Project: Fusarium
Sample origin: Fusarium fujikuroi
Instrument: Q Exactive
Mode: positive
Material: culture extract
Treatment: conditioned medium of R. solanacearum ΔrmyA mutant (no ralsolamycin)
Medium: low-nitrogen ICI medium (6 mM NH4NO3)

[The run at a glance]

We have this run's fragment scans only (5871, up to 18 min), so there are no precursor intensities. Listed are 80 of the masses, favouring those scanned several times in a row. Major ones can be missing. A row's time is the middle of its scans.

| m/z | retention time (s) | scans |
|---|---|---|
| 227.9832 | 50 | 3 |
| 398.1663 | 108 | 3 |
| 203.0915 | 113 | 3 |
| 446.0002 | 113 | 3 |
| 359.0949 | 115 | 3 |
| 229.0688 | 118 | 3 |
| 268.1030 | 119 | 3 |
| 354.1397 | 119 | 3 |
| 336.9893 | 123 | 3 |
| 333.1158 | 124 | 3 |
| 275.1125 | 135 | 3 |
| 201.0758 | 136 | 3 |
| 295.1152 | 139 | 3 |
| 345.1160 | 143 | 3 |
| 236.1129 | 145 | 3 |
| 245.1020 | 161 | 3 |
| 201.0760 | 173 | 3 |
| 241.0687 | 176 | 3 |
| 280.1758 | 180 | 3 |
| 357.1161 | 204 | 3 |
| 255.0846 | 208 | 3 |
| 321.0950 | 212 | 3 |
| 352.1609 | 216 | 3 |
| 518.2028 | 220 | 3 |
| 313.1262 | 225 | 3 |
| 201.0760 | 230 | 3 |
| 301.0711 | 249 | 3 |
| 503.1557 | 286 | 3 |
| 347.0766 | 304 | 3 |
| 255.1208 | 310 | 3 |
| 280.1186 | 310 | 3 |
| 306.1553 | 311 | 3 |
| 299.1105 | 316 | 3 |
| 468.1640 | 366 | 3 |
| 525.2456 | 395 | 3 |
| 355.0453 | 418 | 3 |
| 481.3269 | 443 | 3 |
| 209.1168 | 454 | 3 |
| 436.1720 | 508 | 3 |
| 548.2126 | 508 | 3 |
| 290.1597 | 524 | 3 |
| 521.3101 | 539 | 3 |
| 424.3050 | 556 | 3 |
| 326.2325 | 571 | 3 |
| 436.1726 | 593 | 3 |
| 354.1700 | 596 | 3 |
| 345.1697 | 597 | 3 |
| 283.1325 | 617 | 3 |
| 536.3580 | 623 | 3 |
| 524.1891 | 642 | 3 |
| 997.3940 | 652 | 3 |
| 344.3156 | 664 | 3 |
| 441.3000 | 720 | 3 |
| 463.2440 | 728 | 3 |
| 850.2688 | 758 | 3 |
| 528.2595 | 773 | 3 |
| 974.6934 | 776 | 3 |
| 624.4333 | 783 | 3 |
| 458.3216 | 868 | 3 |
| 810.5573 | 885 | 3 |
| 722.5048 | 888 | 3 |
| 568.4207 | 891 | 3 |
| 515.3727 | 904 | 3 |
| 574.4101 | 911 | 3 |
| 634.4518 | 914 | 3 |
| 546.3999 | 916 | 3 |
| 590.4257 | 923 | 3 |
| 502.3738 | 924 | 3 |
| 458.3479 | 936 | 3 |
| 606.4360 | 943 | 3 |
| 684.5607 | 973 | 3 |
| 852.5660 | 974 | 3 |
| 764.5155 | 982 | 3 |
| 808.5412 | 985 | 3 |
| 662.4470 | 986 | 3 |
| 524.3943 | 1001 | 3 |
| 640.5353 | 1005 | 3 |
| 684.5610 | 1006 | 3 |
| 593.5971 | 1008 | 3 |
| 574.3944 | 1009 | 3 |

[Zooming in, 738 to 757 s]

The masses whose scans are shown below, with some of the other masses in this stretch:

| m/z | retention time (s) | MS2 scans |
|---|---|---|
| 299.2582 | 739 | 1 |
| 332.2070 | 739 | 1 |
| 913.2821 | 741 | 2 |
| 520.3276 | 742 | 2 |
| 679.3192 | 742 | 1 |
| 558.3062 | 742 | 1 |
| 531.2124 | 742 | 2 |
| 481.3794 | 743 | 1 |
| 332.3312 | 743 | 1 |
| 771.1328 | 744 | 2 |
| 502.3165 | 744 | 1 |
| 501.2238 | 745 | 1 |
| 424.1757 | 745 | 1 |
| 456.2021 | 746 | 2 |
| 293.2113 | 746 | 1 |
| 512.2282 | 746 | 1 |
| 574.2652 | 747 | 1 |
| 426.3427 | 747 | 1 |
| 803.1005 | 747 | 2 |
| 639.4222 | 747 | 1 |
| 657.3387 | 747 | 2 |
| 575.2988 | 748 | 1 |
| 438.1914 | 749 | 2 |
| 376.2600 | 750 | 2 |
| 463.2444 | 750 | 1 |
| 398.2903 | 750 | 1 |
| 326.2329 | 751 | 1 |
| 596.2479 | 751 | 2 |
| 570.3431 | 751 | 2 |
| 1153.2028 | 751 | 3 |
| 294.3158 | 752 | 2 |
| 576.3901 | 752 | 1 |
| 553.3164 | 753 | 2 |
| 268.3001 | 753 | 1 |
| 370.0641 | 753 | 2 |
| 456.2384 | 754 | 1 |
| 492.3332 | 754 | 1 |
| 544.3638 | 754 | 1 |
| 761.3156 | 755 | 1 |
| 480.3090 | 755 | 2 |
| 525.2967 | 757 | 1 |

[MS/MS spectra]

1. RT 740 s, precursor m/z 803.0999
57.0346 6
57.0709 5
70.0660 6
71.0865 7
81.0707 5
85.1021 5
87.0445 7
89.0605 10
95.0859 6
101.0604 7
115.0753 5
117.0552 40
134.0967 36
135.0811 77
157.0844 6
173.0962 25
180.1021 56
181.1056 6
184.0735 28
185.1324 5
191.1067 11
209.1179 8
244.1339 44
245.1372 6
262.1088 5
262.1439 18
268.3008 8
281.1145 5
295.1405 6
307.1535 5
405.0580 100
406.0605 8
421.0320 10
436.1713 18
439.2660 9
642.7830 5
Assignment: Fragments with one fitting formula: 135.0811 C9H11O+, 134.0967 C9H12N+, 117.0552 C5H9O3+, 101.0604 C5H9O2+, 95.0859 C7H11+, 89.0605 C4H9O2+, 87.0445 C4H7O2+, 85.1021 C6H13+, 81.0707 C6H9+, 71.0865 C5H11+, 70.0660 C4H8N+. Formula: undetermined. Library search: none.

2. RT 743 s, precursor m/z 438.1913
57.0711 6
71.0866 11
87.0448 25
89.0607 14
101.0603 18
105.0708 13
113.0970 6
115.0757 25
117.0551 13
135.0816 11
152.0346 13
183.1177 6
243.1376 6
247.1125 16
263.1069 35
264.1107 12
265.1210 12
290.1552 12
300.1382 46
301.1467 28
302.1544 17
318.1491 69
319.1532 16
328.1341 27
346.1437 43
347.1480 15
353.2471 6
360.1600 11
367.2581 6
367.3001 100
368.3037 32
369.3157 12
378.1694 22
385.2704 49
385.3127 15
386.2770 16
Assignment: Ion C25H28NO6+, likely [M+H]+ of C25H27NO6; structure open.
Fragment ions: 360.1600 C23H22NO3+ (C2H6O3 lost); 346.1437 C22H20NO3+ (C3H8O3 lost); 328.1341 C22H18NO2+; 318.1491 C21H20NO2+; 302.1544 C21H20NO+; 301.1467 C21H19NO+•; 300.1382 C21H18NO+; 290.1552 C20H20NO+; 263.1069 C18H15O2+; 247.1125 C18H15O+; 183.1177 C14H15+; 152.0346 C7H6NO3+; 135.0816 C9H11O+; 117.0551 C5H9O3+; 115.0757 C6H11O2+; 113.0970 C7H13O+; 105.0708 C8H9+; 101.0603 C5H9O2+; 87.0448 C4H7O2+; 71.0866 C5H11+; 57.0711 C4H9+

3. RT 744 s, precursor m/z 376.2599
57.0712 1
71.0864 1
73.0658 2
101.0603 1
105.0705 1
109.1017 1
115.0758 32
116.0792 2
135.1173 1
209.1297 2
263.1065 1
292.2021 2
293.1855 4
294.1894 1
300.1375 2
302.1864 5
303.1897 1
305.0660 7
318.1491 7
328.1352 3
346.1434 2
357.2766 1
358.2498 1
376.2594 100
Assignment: Ion C21H34N3O3+, likely [M+H]+ of C21H33N3O3; structure open. This scan alone may not settle the call.
Ranked candidates for C21H33N3O3 [M+H]+: 0.28 CC(C)(C)C(=O)Nc1cc(NC(=O)C(C)(C)C)cc(NC(=O)C(C)(C)C)c1; 0.72 none of these
Fragment ions: 376.2594 C21H34N3O3+ (precursor); 358.2498 C21H32N3O2+ (H2O lost); 302.1864 C17H24N3O2+ (C4H10O lost); 292.2021 C16H26N3O2+ (C5H8O lost); 209.1297 C11H17N2O2+; 115.0758 C6H11O2+; 101.0603 C5H9O2+; 73.0658 C4H9O+

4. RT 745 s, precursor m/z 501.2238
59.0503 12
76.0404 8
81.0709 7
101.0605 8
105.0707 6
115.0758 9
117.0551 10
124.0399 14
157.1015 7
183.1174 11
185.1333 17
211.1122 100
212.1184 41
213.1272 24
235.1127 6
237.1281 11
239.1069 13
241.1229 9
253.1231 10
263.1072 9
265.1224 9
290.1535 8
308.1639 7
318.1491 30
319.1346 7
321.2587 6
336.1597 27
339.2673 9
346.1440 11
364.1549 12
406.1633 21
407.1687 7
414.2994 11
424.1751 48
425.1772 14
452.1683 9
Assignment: Fragments with one fitting formula: 157.1015 C12H13+, 124.0399 C6H6NO2+, 117.0551 C5H9O3+, 115.0758 C6H11O2+, 105.0707 C8H9+, 101.0605 C5H9O2+, 81.0709 C6H9+, 76.0404 C2H6NO2+. Formula: undetermined. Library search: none.

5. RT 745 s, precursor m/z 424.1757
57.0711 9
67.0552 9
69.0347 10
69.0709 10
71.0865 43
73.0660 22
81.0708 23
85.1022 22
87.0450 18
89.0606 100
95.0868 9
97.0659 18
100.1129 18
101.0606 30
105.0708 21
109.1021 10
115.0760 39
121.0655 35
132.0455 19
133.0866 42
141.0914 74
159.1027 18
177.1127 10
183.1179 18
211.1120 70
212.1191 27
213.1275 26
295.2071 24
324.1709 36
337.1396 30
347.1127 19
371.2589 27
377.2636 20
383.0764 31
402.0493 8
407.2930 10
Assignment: Fragments with one fitting formula: 159.1027 C8H15O3+, 141.0914 C8H13O2+, 133.0866 C6H13O3+, 121.0655 C8H9O+, 115.0760 C6H11O2+, 109.1021 C8H13+, 105.0708 C8H9+, 101.0606 C5H9O2+, 100.1129 C6H14N+, 97.0659 C6H9O+, 89.0606 C4H9O2+, 87.0450 C4H7O2+, 85.1022 C6H13+, 81.0708 C6H9+, 71.0865 C5H11+, 67.0552 C5H7+. Commonly read as 133.0866 (polyethylene glycol unit), 89.0606 (polyethylene glycol unit), though other structures fit. Formula: undetermined. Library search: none.

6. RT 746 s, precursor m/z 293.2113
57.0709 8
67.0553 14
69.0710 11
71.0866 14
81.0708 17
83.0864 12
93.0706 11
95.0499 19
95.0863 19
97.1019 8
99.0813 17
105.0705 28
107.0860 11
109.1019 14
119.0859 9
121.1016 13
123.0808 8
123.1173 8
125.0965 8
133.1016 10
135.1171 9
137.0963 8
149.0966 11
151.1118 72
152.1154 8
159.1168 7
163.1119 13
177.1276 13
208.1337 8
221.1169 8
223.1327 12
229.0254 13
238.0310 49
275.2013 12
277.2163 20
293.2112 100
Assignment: Ion C18H29O3+, likely [M+H]+ of C18H28O3; structure open.
Fragment ions: 293.2112 C18H29O3+ (precursor); 275.2013 C18H27O2+ (H2O lost); 223.1327 C13H19O3+ (C5H10 lost); 177.1276 C12H17O+; 163.1119 C11H15O+; 159.1168 C12H15+; 151.1118 C10H15O+; 149.0966 C10H13O+; 137.0963 C9H13O+; 135.1171 C10H15+; 133.1016 C10H13+; 125.0965 C8H13O+; 123.1173 C9H15+; 123.0808 C8H11O+; 121.1016 C9H13+; 119.0859 C9H11+; 109.1019 C8H13+; 107.0860 C8H11+; 105.0705 C8H9+; 99.0813 C6H11O+; 97.1019 C7H13+; 95.0863 C7H11+; 95.0499 C6H7O+; 93.0706 C7H9+; 83.0864 C6H11+; 81.0708 C6H9+; 71.0866 C5H11+; 69.0710 C5H9+; 67.0553 C5H7+; 57.0709 C4H9+

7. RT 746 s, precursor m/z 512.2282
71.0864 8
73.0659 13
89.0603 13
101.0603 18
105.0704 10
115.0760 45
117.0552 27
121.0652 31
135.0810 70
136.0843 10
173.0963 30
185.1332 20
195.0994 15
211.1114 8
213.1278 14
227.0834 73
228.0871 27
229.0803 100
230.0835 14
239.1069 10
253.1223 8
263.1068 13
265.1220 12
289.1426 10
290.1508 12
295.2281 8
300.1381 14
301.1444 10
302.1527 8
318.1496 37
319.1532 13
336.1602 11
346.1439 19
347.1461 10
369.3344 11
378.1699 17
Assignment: Fragments with one fitting formula: 135.0810 C9H11O+, 121.0652 C8H9O+, 117.0552 C5H9O3+, 115.0760 C6H11O2+, 105.0704 C8H9+, 101.0603 C5H9O2+, 89.0603 C4H9O2+, 71.0864 C5H11+. Formula: undetermined. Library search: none.

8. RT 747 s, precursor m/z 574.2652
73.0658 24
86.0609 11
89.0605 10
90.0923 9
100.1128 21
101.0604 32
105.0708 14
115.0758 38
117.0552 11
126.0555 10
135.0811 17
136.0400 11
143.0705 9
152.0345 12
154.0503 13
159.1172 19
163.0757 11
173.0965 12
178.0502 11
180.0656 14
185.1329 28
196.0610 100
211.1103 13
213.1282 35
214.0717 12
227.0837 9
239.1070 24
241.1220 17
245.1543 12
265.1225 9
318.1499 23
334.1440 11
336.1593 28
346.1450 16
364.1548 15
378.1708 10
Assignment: Ion C30H40NO10+, likely [M+H]+ of C30H39NO10; structure open.
Fragment ions: 378.1708 C23H24NO4+; 364.1548 C22H22NO4+; 336.1593 C21H22NO3+; 334.1440 C21H20NO3+; 318.1499 C21H20NO2+; 265.1225 C18H17O2+; 245.1543 C16H21O2+; 239.1070 C16H15O2+; 214.0717 C9H12NO5+; 213.1282 C15H17O+; 196.0610 C9H10NO4+; 185.1329 C14H17+; 180.0656 C9H10NO3+; 178.0502 C9H8NO3+; 173.0965 C12H13O+; 163.0757 C10H11O2+; 159.1172 C12H15+; 154.0503 C7H8NO3+; 152.0345 C7H6NO3+; 143.0705 C7H11O3+; 136.0400 C7H6NO2+; 135.0811 C9H11O+; 126.0555 C6H8NO2+; 117.0552 C5H9O3+; 115.0758 C6H11O2+; 105.0708 C8H9+; 101.0604 C5H9O2+; 100.1128 C6H14N+; 90.0923 C4H12NO+; 89.0605 C4H9O2+; 86.0609 C4H8NO+; 73.0658 C4H9O+

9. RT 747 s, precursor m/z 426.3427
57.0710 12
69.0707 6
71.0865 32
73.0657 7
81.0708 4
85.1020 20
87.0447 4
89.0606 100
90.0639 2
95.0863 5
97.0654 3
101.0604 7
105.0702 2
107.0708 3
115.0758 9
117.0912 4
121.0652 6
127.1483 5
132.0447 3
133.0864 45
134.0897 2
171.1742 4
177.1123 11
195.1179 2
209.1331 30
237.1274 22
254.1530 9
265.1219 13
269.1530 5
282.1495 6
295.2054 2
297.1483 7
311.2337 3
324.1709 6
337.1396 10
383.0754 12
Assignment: Fragments with one fitting formula: 133.0864 C6H13O3+, 121.0652 C8H9O+, 115.0758 C6H11O2+, 101.0604 C5H9O2+, 89.0606 C4H9O2+, 85.1020 C6H13+, 73.0657 C4H9O+, 71.0865 C5H11+, 69.0707 C5H9+. Commonly read as 133.0864 (polyethylene glycol unit), 89.0606 (polyethylene glycol unit), though other structures fit. Formula: undetermined. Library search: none.

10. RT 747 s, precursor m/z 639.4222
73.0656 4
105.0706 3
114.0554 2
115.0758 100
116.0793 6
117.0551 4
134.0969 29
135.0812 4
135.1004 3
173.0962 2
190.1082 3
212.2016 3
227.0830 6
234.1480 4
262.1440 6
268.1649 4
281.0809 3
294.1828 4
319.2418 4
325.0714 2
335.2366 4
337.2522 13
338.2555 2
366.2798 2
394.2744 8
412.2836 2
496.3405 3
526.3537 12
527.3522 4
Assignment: Fragments with one fitting formula: 134.0969 C9H12N+, 115.0758 C6H11O2+. Formula: undetermined. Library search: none.

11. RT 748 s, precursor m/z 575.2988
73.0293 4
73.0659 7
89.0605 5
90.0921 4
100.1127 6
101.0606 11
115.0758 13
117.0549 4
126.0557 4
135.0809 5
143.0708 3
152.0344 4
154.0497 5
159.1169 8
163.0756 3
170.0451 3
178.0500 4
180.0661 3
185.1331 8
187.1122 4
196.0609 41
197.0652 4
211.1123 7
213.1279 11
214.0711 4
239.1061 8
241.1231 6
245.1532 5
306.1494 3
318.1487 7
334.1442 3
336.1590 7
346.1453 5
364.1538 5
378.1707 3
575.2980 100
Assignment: Fragments with one fitting formula: 159.1169 C12H15+, 143.0708 C7H11O3+, 135.0809 C9H11O+, 126.0557 C6H8NO2+, 117.0549 C5H9O3+, 115.0758 C6H11O2+, 101.0606 C5H9O2+, 100.1127 C6H14N+, 90.0921 C4H12NO+, 89.0605 C4H9O2+, 73.0293 C3H5O2+. Formula: undetermined. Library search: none.

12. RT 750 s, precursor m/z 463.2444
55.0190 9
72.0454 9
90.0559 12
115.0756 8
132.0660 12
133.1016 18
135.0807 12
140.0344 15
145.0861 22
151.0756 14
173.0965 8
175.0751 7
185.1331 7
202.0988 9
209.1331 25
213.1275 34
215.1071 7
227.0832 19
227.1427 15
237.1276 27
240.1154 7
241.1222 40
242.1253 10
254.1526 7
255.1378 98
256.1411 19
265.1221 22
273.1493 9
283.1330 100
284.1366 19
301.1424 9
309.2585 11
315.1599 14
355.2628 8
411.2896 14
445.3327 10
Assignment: Ion formula probably C24H35N2O7+.
Fragment ions: 315.1599 C19H23O4+; 309.2585 C23H33+; 283.1330 C18H19O3+; 273.1493 C17H21O3+; 255.1378 C17H19O2+; 241.1222 C16H17O2+; 237.1276 C17H17O+; 227.0832 C13H11N2O2+; 215.1071 C14H15O2+; 213.1275 C15H17O+; 209.1331 C16H17+; 185.1331 C14H17+; 175.0751 C11H11O2+; 173.0965 C12H13O+; 151.0756 C9H11O2+; 145.0861 C7H13O3+; 140.0344 C6H6NO3+; 135.0807 C9H11O+; 133.1016 C10H13+; 132.0660 C5H10NO3+; 115.0756 C6H11O2+; 90.0559 C3H8NO2+; 72.0454 C3H6NO+; 55.0190 C3H3O+

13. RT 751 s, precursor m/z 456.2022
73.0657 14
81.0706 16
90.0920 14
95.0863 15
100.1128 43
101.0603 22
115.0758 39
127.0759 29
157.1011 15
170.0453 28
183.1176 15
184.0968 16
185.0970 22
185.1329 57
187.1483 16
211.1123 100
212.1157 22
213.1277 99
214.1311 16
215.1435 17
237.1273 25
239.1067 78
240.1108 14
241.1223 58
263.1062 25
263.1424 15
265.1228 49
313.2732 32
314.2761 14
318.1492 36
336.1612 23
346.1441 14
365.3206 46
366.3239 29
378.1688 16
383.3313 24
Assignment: Ion formula probably C25H30NO7+. This ion alone may not settle the call.
Fragment ions: 378.1688 C20H26O7+•; 346.1441 C22H20NO3+; 336.1612 C21H22NO3+; 318.1492 C21H20NO2+; 265.1228 C18H17O2+; 241.1223 C16H17O2+; 239.1067 C16H15O2+; 237.1273 C17H17O+; 215.1435 C15H19O+; 213.1277 C15H17O+; 211.1123 C15H15O+; 187.1483 C14H19+; 185.1329 C14H17+; 185.0970 C13H13O+; 184.0968 C9H14NO3+; 183.1176 C14H15+; 170.0453 C7H8NO4+; 157.1011 C12H13+; 127.0759 C7H11O2+; 115.0758 C6H11O2+; 101.0603 C5H9O2+; 100.1128 C6H14N+; 95.0863 C7H11+; 90.0920 C4H12NO+; 81.0706 C6H9+; 73.0657 C4H9O+

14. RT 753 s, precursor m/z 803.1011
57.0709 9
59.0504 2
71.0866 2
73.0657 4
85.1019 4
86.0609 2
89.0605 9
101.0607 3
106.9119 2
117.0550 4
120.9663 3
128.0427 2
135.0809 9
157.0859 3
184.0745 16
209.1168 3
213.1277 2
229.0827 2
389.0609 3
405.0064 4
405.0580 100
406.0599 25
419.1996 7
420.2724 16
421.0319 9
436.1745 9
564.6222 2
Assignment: Fragments with one fitting formula: 135.0809 C9H11O+, 89.0605 C4H9O2+. Formula: undetermined. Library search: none.

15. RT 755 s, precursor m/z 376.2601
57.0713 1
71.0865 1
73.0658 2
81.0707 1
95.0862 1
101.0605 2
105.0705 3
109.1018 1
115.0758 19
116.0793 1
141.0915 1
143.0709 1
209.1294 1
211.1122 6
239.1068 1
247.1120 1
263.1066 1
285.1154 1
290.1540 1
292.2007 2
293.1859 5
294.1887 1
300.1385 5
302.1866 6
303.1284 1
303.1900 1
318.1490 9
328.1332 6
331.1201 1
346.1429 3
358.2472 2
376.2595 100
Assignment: Ion C21H34N3O3+, likely [M+H]+ of C21H33N3O3; structure open. This scan alone may not settle the call.
Ranked candidates for C21H33N3O3 [M+H]+: 0.31 CC(C)(C)C(=O)Nc1cc(NC(=O)C(C)(C)C)cc(NC(=O)C(C)(C)C)c1; 0.69 none of these
Fragment ions: 376.2595 C21H34N3O3+ (precursor); 302.1866 C17H24N3O2+ (C4H10O lost); 293.1859 C16H25N2O3+ (C5H9N lost); 209.1294 C11H17N2O2+; 115.0758 C6H11O2+; 109.1018 C8H13+; 105.0705 C8H9+; 101.0605 C5H9O2+; 95.0862 C7H11+; 81.0707 C6H9+; 73.0658 C4H9O+; 71.0865 C5H11+

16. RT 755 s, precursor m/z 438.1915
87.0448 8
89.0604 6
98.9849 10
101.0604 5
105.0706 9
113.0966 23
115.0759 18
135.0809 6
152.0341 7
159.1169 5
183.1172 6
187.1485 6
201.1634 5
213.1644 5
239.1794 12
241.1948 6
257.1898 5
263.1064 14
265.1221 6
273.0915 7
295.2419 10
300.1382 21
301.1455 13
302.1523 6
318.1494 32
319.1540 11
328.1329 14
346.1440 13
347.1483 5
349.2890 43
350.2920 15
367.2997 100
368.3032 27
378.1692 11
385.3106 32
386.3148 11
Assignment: Ion formula probably C25H28NO6+. Some main peaks are unassigned, so the spectrum may be mixed.

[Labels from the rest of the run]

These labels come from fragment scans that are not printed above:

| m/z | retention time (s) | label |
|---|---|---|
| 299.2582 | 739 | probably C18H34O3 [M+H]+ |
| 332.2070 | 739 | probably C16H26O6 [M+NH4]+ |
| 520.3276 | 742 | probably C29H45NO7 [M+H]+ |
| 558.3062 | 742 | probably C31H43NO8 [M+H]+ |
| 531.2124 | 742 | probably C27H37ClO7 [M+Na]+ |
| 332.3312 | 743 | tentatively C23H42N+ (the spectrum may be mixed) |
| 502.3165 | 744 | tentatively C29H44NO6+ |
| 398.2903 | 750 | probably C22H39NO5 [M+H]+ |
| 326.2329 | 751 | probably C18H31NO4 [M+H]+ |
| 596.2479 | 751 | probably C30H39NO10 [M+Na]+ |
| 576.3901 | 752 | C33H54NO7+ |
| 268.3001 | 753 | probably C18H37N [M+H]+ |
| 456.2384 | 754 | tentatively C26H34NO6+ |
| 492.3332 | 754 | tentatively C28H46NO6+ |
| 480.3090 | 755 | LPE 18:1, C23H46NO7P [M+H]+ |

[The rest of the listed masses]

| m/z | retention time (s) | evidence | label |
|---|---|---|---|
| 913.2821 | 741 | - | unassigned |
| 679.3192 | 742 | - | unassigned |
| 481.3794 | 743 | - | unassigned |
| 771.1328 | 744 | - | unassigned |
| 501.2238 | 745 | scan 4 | unassigned |
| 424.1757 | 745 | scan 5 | unassigned |
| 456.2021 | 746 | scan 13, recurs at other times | tentatively C25H30NO7+ (perhaps background, or a peak's tail) |
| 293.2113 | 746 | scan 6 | probably C18H28O3 [M+H]+ |
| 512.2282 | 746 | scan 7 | unassigned |
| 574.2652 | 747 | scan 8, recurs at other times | probably C30H39NO10 [M+H]+ (perhaps background, or a peak's tail) |
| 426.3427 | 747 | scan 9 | unassigned |
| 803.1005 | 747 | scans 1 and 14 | unassigned |
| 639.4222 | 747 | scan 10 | unassigned |
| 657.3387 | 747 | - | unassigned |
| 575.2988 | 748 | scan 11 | unassigned |
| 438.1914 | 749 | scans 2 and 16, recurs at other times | probably C25H27NO6 [M+H]+ (perhaps background, or a peak's tail) |
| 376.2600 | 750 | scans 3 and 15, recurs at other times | probably C21H33N3O3 [M+H]+ (perhaps background, or a peak's tail) |
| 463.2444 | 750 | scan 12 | tentatively C24H35N2O7+ |
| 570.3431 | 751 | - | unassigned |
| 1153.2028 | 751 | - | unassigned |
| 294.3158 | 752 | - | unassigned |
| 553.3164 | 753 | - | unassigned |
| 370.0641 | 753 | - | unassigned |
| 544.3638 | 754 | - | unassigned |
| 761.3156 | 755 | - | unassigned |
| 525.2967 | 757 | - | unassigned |